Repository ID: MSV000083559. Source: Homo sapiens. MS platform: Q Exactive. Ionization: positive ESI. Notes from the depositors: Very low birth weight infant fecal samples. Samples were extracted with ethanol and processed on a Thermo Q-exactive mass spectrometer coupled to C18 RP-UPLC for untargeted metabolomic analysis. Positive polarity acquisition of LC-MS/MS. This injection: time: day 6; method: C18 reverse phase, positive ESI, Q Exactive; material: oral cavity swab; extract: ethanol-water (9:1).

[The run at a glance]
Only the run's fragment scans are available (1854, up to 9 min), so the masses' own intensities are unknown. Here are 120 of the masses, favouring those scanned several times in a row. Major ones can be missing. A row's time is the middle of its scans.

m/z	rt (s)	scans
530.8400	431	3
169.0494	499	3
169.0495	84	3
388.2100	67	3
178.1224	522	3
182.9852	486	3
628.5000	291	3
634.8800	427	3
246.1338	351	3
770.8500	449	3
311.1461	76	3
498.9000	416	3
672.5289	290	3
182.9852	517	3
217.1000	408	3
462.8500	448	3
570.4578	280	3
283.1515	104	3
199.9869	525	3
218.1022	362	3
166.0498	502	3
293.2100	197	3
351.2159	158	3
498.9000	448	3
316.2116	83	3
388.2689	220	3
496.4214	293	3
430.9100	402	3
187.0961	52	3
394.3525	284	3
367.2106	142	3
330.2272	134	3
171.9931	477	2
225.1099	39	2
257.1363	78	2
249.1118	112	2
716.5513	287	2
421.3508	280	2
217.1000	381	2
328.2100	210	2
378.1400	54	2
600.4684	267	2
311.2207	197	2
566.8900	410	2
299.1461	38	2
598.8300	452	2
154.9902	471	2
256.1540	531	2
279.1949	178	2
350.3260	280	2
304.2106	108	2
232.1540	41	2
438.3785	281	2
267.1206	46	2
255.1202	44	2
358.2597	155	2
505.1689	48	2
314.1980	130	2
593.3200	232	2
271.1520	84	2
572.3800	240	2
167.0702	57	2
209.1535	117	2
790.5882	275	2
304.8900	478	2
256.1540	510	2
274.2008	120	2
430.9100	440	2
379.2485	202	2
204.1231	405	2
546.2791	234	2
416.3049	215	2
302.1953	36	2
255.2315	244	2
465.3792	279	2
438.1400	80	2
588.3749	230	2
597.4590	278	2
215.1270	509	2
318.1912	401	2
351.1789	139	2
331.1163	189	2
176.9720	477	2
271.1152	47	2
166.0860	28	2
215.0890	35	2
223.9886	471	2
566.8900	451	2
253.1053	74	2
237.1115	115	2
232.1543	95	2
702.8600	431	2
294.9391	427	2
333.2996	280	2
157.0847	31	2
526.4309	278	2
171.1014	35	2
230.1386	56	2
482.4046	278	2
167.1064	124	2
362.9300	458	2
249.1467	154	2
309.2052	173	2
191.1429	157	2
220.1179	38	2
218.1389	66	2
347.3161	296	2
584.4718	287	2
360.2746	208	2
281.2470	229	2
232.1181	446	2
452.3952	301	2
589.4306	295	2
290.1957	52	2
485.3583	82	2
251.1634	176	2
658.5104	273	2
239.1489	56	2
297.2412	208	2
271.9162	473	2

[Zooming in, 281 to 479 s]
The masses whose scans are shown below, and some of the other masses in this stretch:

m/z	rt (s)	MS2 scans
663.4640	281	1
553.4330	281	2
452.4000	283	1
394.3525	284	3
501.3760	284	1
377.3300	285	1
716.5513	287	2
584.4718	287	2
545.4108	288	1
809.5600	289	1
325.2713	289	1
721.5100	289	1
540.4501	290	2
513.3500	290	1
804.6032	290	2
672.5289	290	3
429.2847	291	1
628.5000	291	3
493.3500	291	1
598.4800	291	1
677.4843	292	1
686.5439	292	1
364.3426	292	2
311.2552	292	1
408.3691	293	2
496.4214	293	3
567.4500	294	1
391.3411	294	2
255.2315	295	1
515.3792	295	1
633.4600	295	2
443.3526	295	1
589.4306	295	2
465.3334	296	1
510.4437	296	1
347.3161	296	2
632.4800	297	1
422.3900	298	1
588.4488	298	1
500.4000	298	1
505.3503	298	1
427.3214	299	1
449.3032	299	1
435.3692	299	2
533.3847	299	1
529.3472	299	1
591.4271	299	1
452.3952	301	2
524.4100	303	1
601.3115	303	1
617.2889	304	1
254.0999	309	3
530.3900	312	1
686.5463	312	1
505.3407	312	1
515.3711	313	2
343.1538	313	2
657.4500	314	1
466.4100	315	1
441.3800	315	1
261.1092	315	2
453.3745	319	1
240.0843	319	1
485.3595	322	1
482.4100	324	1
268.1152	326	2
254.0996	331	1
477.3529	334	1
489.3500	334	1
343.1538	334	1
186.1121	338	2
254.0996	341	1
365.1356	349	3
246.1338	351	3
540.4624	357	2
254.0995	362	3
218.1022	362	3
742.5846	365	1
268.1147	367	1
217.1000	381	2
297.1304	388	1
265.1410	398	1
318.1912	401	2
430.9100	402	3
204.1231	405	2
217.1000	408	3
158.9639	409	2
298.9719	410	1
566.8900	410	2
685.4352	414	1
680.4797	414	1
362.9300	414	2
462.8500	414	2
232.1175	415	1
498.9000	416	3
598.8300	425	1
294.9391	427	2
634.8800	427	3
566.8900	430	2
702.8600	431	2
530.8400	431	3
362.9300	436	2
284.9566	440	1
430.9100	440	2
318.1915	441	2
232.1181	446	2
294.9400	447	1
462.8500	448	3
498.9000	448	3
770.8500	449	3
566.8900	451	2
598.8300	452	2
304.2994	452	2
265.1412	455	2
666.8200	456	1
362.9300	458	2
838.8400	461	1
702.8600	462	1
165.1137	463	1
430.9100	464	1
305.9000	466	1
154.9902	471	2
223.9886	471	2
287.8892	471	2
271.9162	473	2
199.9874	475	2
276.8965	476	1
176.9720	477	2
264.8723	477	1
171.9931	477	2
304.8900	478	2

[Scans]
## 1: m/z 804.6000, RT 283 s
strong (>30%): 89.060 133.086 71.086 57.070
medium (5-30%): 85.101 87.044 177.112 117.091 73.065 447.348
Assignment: Fragments: 133.086 C6H13O3+, 89.060 C4H9O2+. [M+NH4]+ of C40H82O14; a weak lead is CCCCCCCCCCCCCCOCCOCCOCCOCCOCCOCCOCCOCCOCCOCCOCCOCCOCCO or something close to it. (p = 0.52) Likely class: Organooxygen compounds.

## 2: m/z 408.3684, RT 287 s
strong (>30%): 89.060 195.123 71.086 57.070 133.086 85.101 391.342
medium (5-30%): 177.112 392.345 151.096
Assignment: Peaks explained: 195.123 C8H19O5+, 71.086 C5H11+. [M+NH4]+ of C22H46O5; a weak lead is 2-[2-[2-(2-tetradecoxyethoxy)ethoxy]ethoxy]ethanol, CCCCCCCCCCCCCCOCCOCCOCCOCCO or something close to it. (p = 0.69) Likely class: Organooxygen compounds.

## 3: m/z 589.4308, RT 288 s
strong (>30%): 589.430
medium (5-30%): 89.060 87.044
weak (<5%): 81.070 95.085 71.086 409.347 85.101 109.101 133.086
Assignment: Formula candidates: C32H61O9+, score 0.72. The first would be C32H60O9 as [M+H]+. Fragments with one fitting formula: 95.085 C7H11+, 89.060 C4H9O2+, 87.044 C4H7O2+, 81.070 C6H9+, 71.086 C5H11+.

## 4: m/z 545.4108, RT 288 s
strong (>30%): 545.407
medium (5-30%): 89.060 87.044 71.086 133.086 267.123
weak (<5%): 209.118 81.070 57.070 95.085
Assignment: Fragments with one fitting formula: 89.060 C4H9O2+, 87.044 C4H7O2+, 81.070 C6H9+, 71.086 C5H11+, 57.070 C4H9+.

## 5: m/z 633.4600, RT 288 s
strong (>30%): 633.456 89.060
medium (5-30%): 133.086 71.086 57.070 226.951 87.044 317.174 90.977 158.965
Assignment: Formula candidates: C34H65O10+, score 0.11. Fragments with one fitting formula: 89.060 C4H9O2+, 87.044 C4H7O2+, 71.086 C5H11+, 57.070 C4H9+.

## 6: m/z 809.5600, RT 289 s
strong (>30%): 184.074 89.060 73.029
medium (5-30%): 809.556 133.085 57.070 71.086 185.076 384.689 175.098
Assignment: Comes out with scan 1, and together they fit one molecule, C40H82O14, as [M+NH4]+ there and [M+Na]+ here. From this scan alone: Fragments with one fitting formula: 89.060 C4H9O2+, 73.029 C3H5O2+, 71.086 C5H11+, 57.070 C4H9+.

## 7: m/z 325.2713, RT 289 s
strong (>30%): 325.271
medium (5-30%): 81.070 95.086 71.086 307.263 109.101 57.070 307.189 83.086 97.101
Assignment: Fragments with one fitting formula: 109.101 C8H13+, 95.086 C7H11+, 81.070 C6H9+, 71.086 C5H11+, 57.070 C4H9+.

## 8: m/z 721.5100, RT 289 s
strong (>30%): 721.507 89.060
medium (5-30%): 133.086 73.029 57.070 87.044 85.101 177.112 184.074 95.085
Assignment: Ion formula probably C36H74NaO12+. Another ion of the same compound would help confirm this. (p = 0.60)

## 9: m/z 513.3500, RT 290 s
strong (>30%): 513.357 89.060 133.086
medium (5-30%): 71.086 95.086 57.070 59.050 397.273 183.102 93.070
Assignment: Fragments with one fitting formula: 95.086 C7H11+, 89.060 C4H9O2+, 71.086 C5H11+, 59.050 C3H7O+, 57.070 C4H9+.

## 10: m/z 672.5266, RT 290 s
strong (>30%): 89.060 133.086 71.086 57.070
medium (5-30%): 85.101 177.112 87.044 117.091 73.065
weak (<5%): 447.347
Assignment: Assigned product ions: 133.086 C6H13O3+, 89.060 C4H9O2+, 71.086 C5H11+, 57.070 C4H9+. [M+NH4]+ of C34H70O11; a weak lead is CCCCCCCCCCCCCCOCCOCCOCCOCCOCCOCCOCCOCCOCCOCCO or something close to it. (p = 0.59) Likely class: Organooxygen compounds.

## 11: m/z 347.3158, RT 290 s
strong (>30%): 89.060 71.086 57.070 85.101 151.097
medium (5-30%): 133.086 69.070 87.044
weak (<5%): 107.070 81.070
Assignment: Likely 2-[2-(2-tetradecoxyethoxy)ethoxy]ethanol, CCCCCCCCCCCCCCOCCOCCOCCO or a close isomer (C20H42O4, [M+H]+). (p = 0.70) Likely class: Organooxygen compounds.

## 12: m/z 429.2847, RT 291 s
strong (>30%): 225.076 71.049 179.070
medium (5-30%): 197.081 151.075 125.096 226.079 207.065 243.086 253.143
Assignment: Fragments: 225.076 C11H13O5+, 197.081 C10H13O4+, 179.070 C10H11O3+, 71.049 C4H7O+. Ion C23H41O7+, likely [M+H]+ of C23H40O7; structure open. (p = 0.89)

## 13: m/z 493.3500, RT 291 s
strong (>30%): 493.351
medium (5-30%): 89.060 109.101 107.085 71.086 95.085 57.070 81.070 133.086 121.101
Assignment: Formula candidates: C29H49O6+, score 0.34. Fragments with one fitting formula: 109.101 C8H13+, 107.085 C8H11+, 95.085 C7H11+, 89.060 C4H9O2+, 71.086 C5H11+.

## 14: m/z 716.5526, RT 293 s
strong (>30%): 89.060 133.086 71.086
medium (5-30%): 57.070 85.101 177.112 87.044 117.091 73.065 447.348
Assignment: [M+NH4]+ of C36H74O12; a weak lead is CCCCCCCCCCCCCCOCCOCCOCCOCCOCCOCCOCCOCCOCCOCCOCCO or something close to it. (p = 0.57) Likely class: Organooxygen compounds.

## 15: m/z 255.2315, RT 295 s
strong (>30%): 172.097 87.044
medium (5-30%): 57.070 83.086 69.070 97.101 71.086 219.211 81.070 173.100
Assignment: The ion is C16H31O2+. (p = 1.00)

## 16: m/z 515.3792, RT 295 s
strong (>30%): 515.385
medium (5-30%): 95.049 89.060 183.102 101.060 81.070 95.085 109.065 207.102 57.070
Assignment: Formula candidates: C26H51N4O6+, score 0.10. Fragments with one fitting formula: 109.065 C7H9O+, 101.060 C5H9O2+, 95.085 C7H11+, 89.060 C4H9O2+, 81.070 C6H9+.

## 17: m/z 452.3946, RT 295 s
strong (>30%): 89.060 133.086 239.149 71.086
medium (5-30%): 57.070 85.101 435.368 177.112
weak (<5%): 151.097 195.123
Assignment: [M+NH4]+ of C24H50O6; a weak lead is CCCCCCCCCCCCCCOCCOCCOCCOCCOCCO or something close to it. (p = 0.55) Likely class: Organooxygen compounds.

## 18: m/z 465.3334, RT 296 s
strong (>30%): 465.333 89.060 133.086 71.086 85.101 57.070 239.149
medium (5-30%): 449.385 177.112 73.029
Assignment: Ion formula probably C29H46NaO3+. Another ion of the same compound would help confirm this. (p = 0.83)

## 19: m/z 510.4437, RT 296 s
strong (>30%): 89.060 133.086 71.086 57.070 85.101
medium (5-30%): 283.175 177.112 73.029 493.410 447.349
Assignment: Fragments with one fitting formula: 89.060 C4H9O2+, 85.101 C6H13+, 73.029 C3H5O2+, 71.086 C5H11+, 57.070 C4H9+.

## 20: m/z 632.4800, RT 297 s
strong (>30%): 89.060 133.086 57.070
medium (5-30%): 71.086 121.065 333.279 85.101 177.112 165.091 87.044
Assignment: Fragments with one fitting formula: 89.060 C4H9O2+, 87.044 C4H7O2+, 85.101 C6H13+, 71.086 C5H11+, 57.070 C4H9+.

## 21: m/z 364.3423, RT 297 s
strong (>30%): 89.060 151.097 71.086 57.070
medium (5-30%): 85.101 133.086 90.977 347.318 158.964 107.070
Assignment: Elutes with scan 11, and the two masses fit one molecule, C20H42O4, as [M+H]+ there and [M+NH4]+ here. [M+NH4]+ of C20H42O4; a weak lead is 2-[2-(2-tetradecoxyethoxy)ethoxy]ethanol, CCCCCCCCCCCCCCOCCOCCOCCO or something close to it. (p = 0.70) Likely class: Organooxygen compounds.

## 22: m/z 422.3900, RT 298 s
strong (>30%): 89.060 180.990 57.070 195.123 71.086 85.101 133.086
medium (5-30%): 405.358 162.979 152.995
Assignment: Fragments with one fitting formula: 89.060 C4H9O2+, 85.101 C6H13+, 71.086 C5H11+, 57.070 C4H9+.

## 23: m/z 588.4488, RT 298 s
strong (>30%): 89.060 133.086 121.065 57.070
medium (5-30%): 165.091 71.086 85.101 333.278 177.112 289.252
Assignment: Assigned product ions: 289.252 C20H33O+, 165.091 C10H13O2+, 121.065 C8H9O+, 85.101 C6H13+, 71.086 C5H11+, 57.070 C4H9+. [M+NH4]+ of C32H58O8; a weak lead is CCCCCCCCCCCCc1ccc(OCCOCCOCCOCCOCCOCCOCCO)cc1 or something close to it. (p = 0.52).
Ranked candidates for C32H58O8 [M+NH4]+:
9% CCCCCCCCCCCCc1ccc(OCCOCCOCCOCCOCCOCCOCCO)cc1
3% CCCCCCCCCCC(C)c1ccc(OCCOCCOCCOCCOCCOCCOCCO)cc1 (in silico)
88% other

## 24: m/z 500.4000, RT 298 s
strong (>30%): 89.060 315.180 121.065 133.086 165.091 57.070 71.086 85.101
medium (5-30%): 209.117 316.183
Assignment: Fragments with one fitting formula: 133.086 C6H13O3+, 89.060 C4H9O2+, 85.101 C6H13+, 71.086 C5H11+, 57.070 C4H9+.

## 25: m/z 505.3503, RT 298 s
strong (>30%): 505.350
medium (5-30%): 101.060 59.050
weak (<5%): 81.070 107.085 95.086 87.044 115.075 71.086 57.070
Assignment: Ion formula probably C30H49O6+. This scan alone may not settle the call. (p = 0.71)

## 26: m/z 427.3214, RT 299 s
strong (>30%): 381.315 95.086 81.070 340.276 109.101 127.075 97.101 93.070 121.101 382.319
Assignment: Ion formula probably C28H43O3+. This scan alone may not settle the call. (p = 0.74)

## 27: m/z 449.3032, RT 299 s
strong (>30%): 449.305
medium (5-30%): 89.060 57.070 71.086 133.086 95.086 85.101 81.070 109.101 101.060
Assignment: Ion C28H42NaO3+, likely [M+Na]+ of C28H42O3; structure open. This scan alone may not settle the call. (p = 0.72)

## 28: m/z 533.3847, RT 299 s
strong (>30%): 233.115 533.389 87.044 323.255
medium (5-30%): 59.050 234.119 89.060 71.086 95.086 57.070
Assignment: Ion formula probably C32H53O6+. Another ion of the same compound would help confirm this.

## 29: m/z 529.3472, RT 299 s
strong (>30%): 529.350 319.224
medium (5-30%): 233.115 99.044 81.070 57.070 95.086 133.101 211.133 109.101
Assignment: Ion C30H50NaO6+, likely [M+Na]+ of C30H50O6; structure open. This scan alone may not settle the call. (p = 0.76)

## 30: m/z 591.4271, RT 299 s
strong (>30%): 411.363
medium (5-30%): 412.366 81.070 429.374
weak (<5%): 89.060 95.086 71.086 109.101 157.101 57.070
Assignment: Peaks explained: 411.363 C29H47O+, 81.070 C6H9+. Ion C35H59O7+, likely [M+H]+ of C35H58O7; structure open. (p = 0.86). Likely class: Steroids and steroid derivatives.
Ranked candidates for C35H58O7 [M+H]+:
49% CCC(CCC(C)C1CCC2C3C(=O)C=C4CC(OC5OC(CO)C(O)C(O)C5O)CCC4(C)C3CCC12C)C(C)C
51% other

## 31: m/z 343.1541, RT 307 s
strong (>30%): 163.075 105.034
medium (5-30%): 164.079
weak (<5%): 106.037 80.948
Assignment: Tentatively Di(propylene glycol) dibenzoate, CC(COCC(C)OC(=O)c1ccccc1)OC(=O)c1ccccc1 (C20H22O5, [M+H]+). (p = 0.61). Likely class: Benzene and substituted derivatives.
Ranked candidates for C20H22O5 [M+H]+:
61% Di(propylene glycol) dibenzoate, CC(COCC(C)OC(=O)c1ccccc1)OC(=O)c1ccccc1
11% 2-(2-benzoyloxypropoxy)propyl benzoate, CC(COC(=O)c1ccccc1)OCC(C)OC(=O)c1ccccc1
10% 3-(3-benzoyloxypropoxy)propyl benzoate, O=C(OCCCOCCCOC(=O)c1ccccc1)c1ccccc1
9% 2-(1-benzoyloxypropan-2-yloxy)propyl benzoate, CC(COC(=O)c1ccccc1)OC(C)COC(=O)c1ccccc1
9% other

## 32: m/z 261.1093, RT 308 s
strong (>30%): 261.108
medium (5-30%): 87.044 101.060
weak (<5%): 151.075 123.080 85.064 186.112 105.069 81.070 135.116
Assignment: Formula candidates: C10H22KO5+, score 0.14; C10H17N2O6+, score 0.14. Fragments with one fitting formula: 135.116 C10H15+, 105.069 C8H9+, 87.044 C4H7O2+, 81.070 C6H9+.

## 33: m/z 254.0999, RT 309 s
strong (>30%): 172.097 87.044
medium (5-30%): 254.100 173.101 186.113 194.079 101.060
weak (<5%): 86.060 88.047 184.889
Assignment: Tentatively 2-[acetyl(2-acetyloxyethyl)amino]ethyl acetate, CC(=O)OCCN(CCOC(C)=O)C(C)=O (C10H17NO5, [M+Na]+). (p = 0.65). Likely class: Carboxylic acids and derivatives.
Ranked candidates for C10H17NO5 [M+Na]+:
65% 2-[acetyl(2-acetyloxyethyl)amino]ethyl acetate, CC(=O)OCCN(CCOC(C)=O)C(C)=O
35% other

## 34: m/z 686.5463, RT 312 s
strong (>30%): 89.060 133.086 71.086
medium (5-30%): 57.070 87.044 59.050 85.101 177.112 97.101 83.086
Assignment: [M+NH4]+ of C35H72O11; a weak lead is CCCCCCCCCCCCCCCOCCOCCOCCOCCOCCOCCOCCOCCOCCOCCO or something close to it. (p = 0.52). Likely class: Organooxygen compounds.
Ranked candidates for C35H72O11 [M+NH4]+:
40% CCCCCCCCCCCCCCCOCCOCCOCCOCCOCCOCCOCCOCCOCCOCCO
60% other

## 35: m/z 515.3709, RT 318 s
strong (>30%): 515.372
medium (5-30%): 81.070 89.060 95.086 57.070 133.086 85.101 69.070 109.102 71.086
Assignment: Ion C30H52NaO5+, likely [M+Na]+ of C30H52O5; structure open. Another ion of the same compound would help confirm this. (p = 0.75)

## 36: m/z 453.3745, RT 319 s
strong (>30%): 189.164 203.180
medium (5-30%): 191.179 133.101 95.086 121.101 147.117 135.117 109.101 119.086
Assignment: The ion is C31H49O2+. (p = 1.00) Likely class: Prenol lipids.

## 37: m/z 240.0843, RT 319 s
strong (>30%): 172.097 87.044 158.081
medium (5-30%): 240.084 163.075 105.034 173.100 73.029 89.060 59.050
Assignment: Ion formula probably C9H15NNaO5+. Another ion of the same compound would help confirm this. (p = 0.79)

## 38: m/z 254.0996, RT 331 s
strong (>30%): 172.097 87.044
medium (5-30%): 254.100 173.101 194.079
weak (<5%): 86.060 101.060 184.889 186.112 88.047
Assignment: Peaks explained: 194.079 C8H13NNaO3+, 172.097 C8H14NO3+, 87.044 C4H7O2+, 86.060 C4H8NO+. Tentatively 2-[acetyl(2-acetyloxyethyl)amino]ethyl acetate, CC(=O)OCCN(CCOC(C)=O)C(C)=O (C10H17NO5, [M+Na]+). (p = 0.65). Likely class: Carboxylic acids and derivatives.
Ranked candidates for C10H17NO5 [M+Na]+:
65% 2-[acetyl(2-acetyloxyethyl)amino]ethyl acetate, CC(=O)OCCN(CCOC(C)=O)C(C)=O
35% other

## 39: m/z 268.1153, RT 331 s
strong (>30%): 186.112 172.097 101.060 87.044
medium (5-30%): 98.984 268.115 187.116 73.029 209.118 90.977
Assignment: Ion C11H19NNaO5+, likely [M+Na]+ of C11H19NO5; structure open. (p = 0.81) Likely class: Carboxylic acids and derivatives. Another ion of the same compound would help confirm this.

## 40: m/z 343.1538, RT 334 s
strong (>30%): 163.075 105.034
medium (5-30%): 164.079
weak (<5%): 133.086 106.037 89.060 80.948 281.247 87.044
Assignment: Tentatively Di(propylene glycol) dibenzoate, CC(COCC(C)OC(=O)c1ccccc1)OC(=O)c1ccccc1 (C20H22O5, [M+H]+). (p = 0.60). Likely class: Benzene and substituted derivatives.
Ranked candidates for C20H22O5 [M+H]+:
60% Di(propylene glycol) dibenzoate, CC(COCC(C)OC(=O)c1ccccc1)OC(=O)c1ccccc1
11% 2-(2-benzoyloxypropoxy)propyl benzoate, CC(COC(=O)c1ccccc1)OCC(C)OC(=O)c1ccccc1
10% 3-(3-benzoyloxypropoxy)propyl benzoate, O=C(OCCCOCCCOC(=O)c1ccccc1)c1ccccc1
9% 2-(1-benzoyloxypropan-2-yloxy)propyl benzoate, CC(COC(=O)c1ccccc1)OC(C)COC(=O)c1ccccc1
10% other

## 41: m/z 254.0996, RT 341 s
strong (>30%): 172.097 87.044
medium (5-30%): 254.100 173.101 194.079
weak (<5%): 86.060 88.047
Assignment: Assigned product ions: 194.079 C8H13NNaO3+, 172.097 C8H14NO3+, 87.044 C4H7O2+. Tentatively 2-[acetyl(2-acetyloxyethyl)amino]ethyl acetate, CC(=O)OCCN(CCOC(C)=O)C(C)=O (C10H17NO5, [M+Na]+). (p = 0.65). Likely class: Carboxylic acids and derivatives.
Ranked candidates for C10H17NO5 [M+Na]+:
65% 2-[acetyl(2-acetyloxyethyl)amino]ethyl acetate, CC(=O)OCCN(CCOC(C)=O)C(C)=O
35% other

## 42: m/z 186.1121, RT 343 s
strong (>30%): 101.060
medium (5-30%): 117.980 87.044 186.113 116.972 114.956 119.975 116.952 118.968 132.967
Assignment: Ion formula probably C9H16NO3+. (p = 0.63)

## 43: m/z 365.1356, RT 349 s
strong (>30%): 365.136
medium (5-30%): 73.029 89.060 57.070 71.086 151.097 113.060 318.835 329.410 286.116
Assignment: Tentatively Di(propylene glycol) dibenzoate, CC(COCC(C)OC(=O)c1ccccc1)OC(=O)c1ccccc1 (C20H22O5, [M+Na]+). (p = 0.57) Likely class: Benzene and substituted derivatives. Another ion of the same compound would help confirm this.

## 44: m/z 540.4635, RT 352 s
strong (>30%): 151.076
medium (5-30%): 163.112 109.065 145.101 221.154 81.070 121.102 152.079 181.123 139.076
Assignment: Ion formula probably C32H62NO5+. Another ion of the same compound would help confirm this. (p = 0.58)

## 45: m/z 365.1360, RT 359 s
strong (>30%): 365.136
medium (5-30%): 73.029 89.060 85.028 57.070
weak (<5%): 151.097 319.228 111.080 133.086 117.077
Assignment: [M+Na]+ of C20H22O5; a weak lead is Di(propylene glycol) dibenzoate, CC(COCC(C)OC(=O)c1ccccc1)OC(=O)c1ccccc1 or something close to it. Another ion of the same compound would help confirm this. (p = 0.61)

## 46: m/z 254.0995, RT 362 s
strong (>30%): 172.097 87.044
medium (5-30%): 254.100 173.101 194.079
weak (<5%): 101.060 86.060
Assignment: Tentatively 2-[acetyl(2-acetyloxyethyl)amino]ethyl acetate, CC(=O)OCCN(CCOC(C)=O)C(C)=O (C10H17NO5, [M+Na]+). (p = 0.64). Likely class: Carboxylic acids and derivatives.
Ranked candidates for C10H17NO5 [M+Na]+:
64% 2-[acetyl(2-acetyloxyethyl)amino]ethyl acetate, CC(=O)OCCN(CCOC(C)=O)C(C)=O
36% other

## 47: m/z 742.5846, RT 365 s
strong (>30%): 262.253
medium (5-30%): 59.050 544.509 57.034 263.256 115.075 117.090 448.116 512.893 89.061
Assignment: Ion C42H80NO9+, likely [M+H]+ of C42H79NO9; structure open. (p = 0.97) Likely class: Sphingolipids.

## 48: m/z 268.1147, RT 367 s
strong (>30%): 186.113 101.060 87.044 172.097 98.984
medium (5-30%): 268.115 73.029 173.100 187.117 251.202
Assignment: Ion C11H19NNaO5+, likely [M+Na]+ of C11H19NO5; structure open. (p = 0.81) Likely class: Carboxylic acids and derivatives. Another ion of the same compound would help confirm this.

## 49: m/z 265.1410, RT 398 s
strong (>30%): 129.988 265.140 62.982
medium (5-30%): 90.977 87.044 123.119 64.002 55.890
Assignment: Likely inorganic or metal-containing ion. (p = 0.80)

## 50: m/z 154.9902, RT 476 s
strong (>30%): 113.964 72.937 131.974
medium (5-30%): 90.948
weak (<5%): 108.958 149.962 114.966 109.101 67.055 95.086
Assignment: Likely inorganic or metal-containing ion. (p = 0.80)

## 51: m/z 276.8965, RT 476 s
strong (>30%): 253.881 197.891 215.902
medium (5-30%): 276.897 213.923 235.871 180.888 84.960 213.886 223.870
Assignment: Likely inorganic or metal-containing ion. (p = 0.80)

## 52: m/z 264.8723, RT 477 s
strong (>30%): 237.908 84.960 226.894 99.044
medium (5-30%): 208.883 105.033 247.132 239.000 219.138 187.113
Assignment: Likely inorganic or metal-containing ion. This scan alone may not settle the call. (p = 0.78)

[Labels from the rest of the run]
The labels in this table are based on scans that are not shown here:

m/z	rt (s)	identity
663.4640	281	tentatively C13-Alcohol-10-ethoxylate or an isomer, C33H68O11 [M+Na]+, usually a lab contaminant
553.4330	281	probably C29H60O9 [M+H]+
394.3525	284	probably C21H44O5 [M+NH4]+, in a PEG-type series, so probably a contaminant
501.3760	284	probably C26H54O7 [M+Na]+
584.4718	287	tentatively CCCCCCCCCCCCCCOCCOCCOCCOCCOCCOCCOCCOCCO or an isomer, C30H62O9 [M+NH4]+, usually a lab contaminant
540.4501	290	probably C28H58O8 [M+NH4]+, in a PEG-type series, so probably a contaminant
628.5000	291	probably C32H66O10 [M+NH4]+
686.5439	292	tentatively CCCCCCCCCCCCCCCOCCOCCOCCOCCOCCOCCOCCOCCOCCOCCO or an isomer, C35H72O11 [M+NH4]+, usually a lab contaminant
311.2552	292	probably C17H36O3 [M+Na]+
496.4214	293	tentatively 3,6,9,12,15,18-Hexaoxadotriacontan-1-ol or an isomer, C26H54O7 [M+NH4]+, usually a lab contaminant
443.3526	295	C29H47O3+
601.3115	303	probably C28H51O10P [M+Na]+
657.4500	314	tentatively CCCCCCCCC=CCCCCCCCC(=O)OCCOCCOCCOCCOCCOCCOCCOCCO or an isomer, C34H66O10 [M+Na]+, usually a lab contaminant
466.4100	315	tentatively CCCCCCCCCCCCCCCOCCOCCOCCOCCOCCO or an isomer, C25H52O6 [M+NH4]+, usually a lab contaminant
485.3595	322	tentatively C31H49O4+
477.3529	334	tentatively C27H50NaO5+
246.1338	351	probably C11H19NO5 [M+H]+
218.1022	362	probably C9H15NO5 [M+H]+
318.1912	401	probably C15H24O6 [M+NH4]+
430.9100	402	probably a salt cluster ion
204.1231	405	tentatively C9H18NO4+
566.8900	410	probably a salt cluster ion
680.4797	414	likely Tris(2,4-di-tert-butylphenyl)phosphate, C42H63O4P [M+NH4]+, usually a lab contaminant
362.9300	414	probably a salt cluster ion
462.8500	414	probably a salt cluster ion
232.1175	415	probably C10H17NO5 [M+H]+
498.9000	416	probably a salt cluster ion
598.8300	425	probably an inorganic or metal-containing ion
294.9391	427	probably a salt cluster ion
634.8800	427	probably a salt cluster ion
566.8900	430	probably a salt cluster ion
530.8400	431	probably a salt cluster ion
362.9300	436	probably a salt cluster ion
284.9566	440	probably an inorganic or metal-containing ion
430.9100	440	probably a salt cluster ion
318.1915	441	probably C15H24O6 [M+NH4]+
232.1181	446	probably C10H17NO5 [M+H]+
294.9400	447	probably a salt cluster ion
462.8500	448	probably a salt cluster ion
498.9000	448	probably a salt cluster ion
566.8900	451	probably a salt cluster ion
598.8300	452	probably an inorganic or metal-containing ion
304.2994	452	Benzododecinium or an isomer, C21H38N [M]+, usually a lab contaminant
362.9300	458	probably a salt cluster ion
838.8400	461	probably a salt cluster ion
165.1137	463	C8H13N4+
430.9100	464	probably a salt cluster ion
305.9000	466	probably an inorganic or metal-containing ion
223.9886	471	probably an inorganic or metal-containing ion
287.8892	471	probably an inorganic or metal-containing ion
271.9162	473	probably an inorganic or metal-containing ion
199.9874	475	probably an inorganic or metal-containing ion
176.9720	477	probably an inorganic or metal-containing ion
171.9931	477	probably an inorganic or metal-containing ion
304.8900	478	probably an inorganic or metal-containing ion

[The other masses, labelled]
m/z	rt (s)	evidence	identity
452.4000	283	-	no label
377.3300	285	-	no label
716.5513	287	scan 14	tentatively CCCCCCCCCCCCCCOCCOCCOCCOCCOCCOCCOCCOCCOCCOCCOCCO or an isomer, C36H74O12 [M+NH4]+, usually a lab contaminant
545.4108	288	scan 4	no label
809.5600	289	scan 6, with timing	probably [M+Na]+ of the molecule that gives 804.6032 (C40H82O14), usually a lab contaminant
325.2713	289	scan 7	no label
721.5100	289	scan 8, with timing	probably [M+Na]+ of the molecule that gives 716.5513 (C36H74O12), usually a lab contaminant
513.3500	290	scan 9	no label
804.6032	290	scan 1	tentatively CCCCCCCCCCCCCCOCCOCCOCCOCCOCCOCCOCCOCCOCCOCCOCCOCCOCCO or an isomer, C40H82O14 [M+NH4]+, usually a lab contaminant
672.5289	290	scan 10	tentatively CCCCCCCCCCCCCCOCCOCCOCCOCCOCCOCCOCCOCCOCCOCCO or an isomer, C34H70O11 [M+NH4]+, usually a lab contaminant
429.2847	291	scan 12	probably C23H40O7 [M+H]+
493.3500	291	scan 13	no label
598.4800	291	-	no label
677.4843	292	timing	probably [M+Na]+ of the molecule that gives 672.5289 (C34H70O11), usually a lab contaminant
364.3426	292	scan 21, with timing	probably [M+NH4]+ of the molecule that gives 347.3161 (likely 2-[2-(2-tetradecoxyethoxy)ethoxy]ethanol or an isomer), usually a lab contaminant
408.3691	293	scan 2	tentatively 2-[2-[2-(2-tetradecoxyethoxy)ethoxy]ethoxy]ethanol or an isomer, C22H46O5 [M+NH4]+, usually a lab contaminant
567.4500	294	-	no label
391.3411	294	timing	probably [M+H]+ of the molecule that gives 408.3691 (C22H46O5), usually a lab contaminant
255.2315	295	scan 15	C16H31O2+
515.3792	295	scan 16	no label
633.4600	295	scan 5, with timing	probably [M+Na]+ of the molecule that gives 628.5000 (C32H66O10)
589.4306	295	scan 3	no label
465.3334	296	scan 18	tentatively C29H46NaO3+
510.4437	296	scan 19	no label
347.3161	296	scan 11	likely 2-[2-(2-tetradecoxyethoxy)ethoxy]ethanol or an isomer, C20H42O4 [M+H]+, usually a lab contaminant
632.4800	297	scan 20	no label
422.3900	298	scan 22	no label
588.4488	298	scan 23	tentatively CCCCCCCCCCCCc1ccc(OCCOCCOCCOCCOCCOCCOCCO)cc1 or an isomer, C32H58O8 [M+NH4]+, usually a lab contaminant
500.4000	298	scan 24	no label
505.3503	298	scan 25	tentatively C30H49O6+
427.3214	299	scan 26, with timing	probably [M+H]+ of the molecule that gives 449.3032 (C28H42O3)
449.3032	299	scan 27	probably C28H42O3 [M+Na]+
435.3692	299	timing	probably [M+H]+ of the molecule that gives 452.3952 (tentatively CCCCCCCCCCCCCCOCCOCCOCCOCCOCCO or an isomer), usually a lab contaminant
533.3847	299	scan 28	tentatively C32H53O6+
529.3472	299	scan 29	probably C30H50O6 [M+Na]+
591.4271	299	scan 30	probably C35H58O7 [M+H]+
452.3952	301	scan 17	tentatively CCCCCCCCCCCCCCOCCOCCOCCOCCOCCO or an isomer, C24H50O6 [M+NH4]+, usually a lab contaminant
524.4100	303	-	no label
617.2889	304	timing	probably [M+K]+ of the molecule that gives 601.3115 (C28H51O10P)
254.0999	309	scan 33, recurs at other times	tentatively 2-[acetyl(2-acetyloxyethyl)amino]ethyl acetate, C10H17NO5 [M+Na]+, usually a lab contaminant (perhaps background, or a peak's tail)
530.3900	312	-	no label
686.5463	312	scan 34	tentatively CCCCCCCCCCCCCCCOCCOCCOCCOCCOCCOCCOCCOCCOCCOCCO or an isomer, C35H72O11 [M+NH4]+, usually a lab contaminant
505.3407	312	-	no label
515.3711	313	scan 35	probably C30H52O5 [M+Na]+
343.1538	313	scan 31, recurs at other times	tentatively Di(propylene glycol) dibenzoate, C20H22O5 [M+H]+, usually a lab contaminant (perhaps background, or a peak's tail)
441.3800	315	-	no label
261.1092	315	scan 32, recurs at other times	no label (perhaps background, or a peak's tail)
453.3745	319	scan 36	C31H49O2+
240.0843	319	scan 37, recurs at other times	tentatively C9H15NNaO5+ (perhaps background, or a peak's tail)
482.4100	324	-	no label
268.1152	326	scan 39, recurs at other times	probably C11H19NO5 [M+Na]+ (perhaps background, or a peak's tail)
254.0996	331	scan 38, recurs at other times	tentatively 2-[acetyl(2-acetyloxyethyl)amino]ethyl acetate, C10H17NO5 [M+Na]+, usually a lab contaminant (perhaps background, or a peak's tail)
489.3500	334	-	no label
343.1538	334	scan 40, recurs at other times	tentatively Di(propylene glycol) dibenzoate, C20H22O5 [M+H]+, usually a lab contaminant (perhaps background, or a peak's tail)
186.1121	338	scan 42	tentatively C9H16NO3+
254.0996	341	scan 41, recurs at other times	tentatively 2-[acetyl(2-acetyloxyethyl)amino]ethyl acetate, C10H17NO5 [M+Na]+, usually a lab contaminant (perhaps background, or a peak's tail)
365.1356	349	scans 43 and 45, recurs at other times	tentatively Di(propylene glycol) dibenzoate, C20H22O5 [M+Na]+, usually a lab contaminant (perhaps background, or a peak's tail)
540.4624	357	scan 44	tentatively C32H62NO5+
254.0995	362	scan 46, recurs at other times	tentatively 2-[acetyl(2-acetyloxyethyl)amino]ethyl acetate, C10H17NO5 [M+Na]+, usually a lab contaminant (perhaps background, or a peak's tail)
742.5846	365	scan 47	probably C42H79NO9 [M+H]+
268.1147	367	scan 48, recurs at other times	probably C11H19NO5 [M+Na]+ (perhaps background, or a peak's tail)
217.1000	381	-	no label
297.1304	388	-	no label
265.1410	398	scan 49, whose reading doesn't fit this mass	no label
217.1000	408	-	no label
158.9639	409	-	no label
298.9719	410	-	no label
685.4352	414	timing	probably [M+Na]+ of the molecule that gives 680.4797 (likely Tris(2,4-di-tert-butylphenyl)phosphate), usually a lab contaminant
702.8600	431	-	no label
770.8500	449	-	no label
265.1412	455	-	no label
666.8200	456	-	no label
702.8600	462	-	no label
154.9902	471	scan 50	probably an inorganic or metal-containing ion
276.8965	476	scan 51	probably an inorganic or metal-containing ion
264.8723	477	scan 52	probably an inorganic or metal-containing ion

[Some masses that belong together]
- At 287 s, 2 masses probably come from one molecule, tentatively CCCCCCCCCCCCCCOCCOCCOCCOCCOCCOCCOCCOCCOCCOCCOCCO or an isomer (C36H74O12), usually a lab contaminant: 716.5513 [M+NH4]+ and 721.5100 [M+Na]+.
- At 290 s, 2 masses probably come from one molecule, tentatively CCCCCCCCCCCCCCOCCOCCOCCOCCOCCOCCOCCOCCOCCOCCOCCOCCOCCO or an isomer (C40H82O14), usually a lab contaminant: 804.6032 [M+NH4]+ and 809.5600 [M+Na]+.
- At 290 s, 2 masses probably come from one molecule, tentatively CCCCCCCCCCCCCCOCCOCCOCCOCCOCCOCCOCCOCCOCCOCCO or an isomer (C34H70O11), usually a lab contaminant: 672.5289 [M+NH4]+ and 677.4843 [M+Na]+.
- At 291 s, 2 masses probably come from one molecule, C32H66O10: 628.5000 [M+NH4]+ and 633.4600 [M+Na]+.
- At 293 s, 2 masses probably come from one molecule, tentatively 2-[2-[2-(2-tetradecoxyethoxy)ethoxy]ethoxy]ethanol or an isomer (C22H46O5), usually a lab contaminant: 408.3691 [M+NH4]+ and 391.3411 [M+H]+.
- At 296 s, 2 masses probably come from one molecule, likely 2-[2-(2-tetradecoxyethoxy)ethoxy]ethanol or an isomer (C20H42O4), usually a lab contaminant: 347.3161 [M+H]+ and 364.3426 [M+NH4]+.
- At 299 s, 2 masses probably come from one molecule, C28H42O3: 449.3032 [M+Na]+ and 427.3214 [M+H]+.
- At 301 s, 2 masses probably come from one molecule, tentatively CCCCCCCCCCCCCCOCCOCCOCCOCCOCCO or an isomer (C24H50O6), usually a lab contaminant: 452.3952 [M+NH4]+ and 435.3692 [M+H]+.
- At 303 s, 2 masses probably come from one molecule, C28H51O10P: 601.3115 [M+Na]+ and 617.2889 [M+K]+.
- At 414 s, 2 masses probably come from one molecule, likely Tris(2,4-di-tert-butylphenyl)phosphate (C42H63O4P), usually a lab contaminant: 680.4797 [M+NH4]+ and 685.4352 [M+Na]+.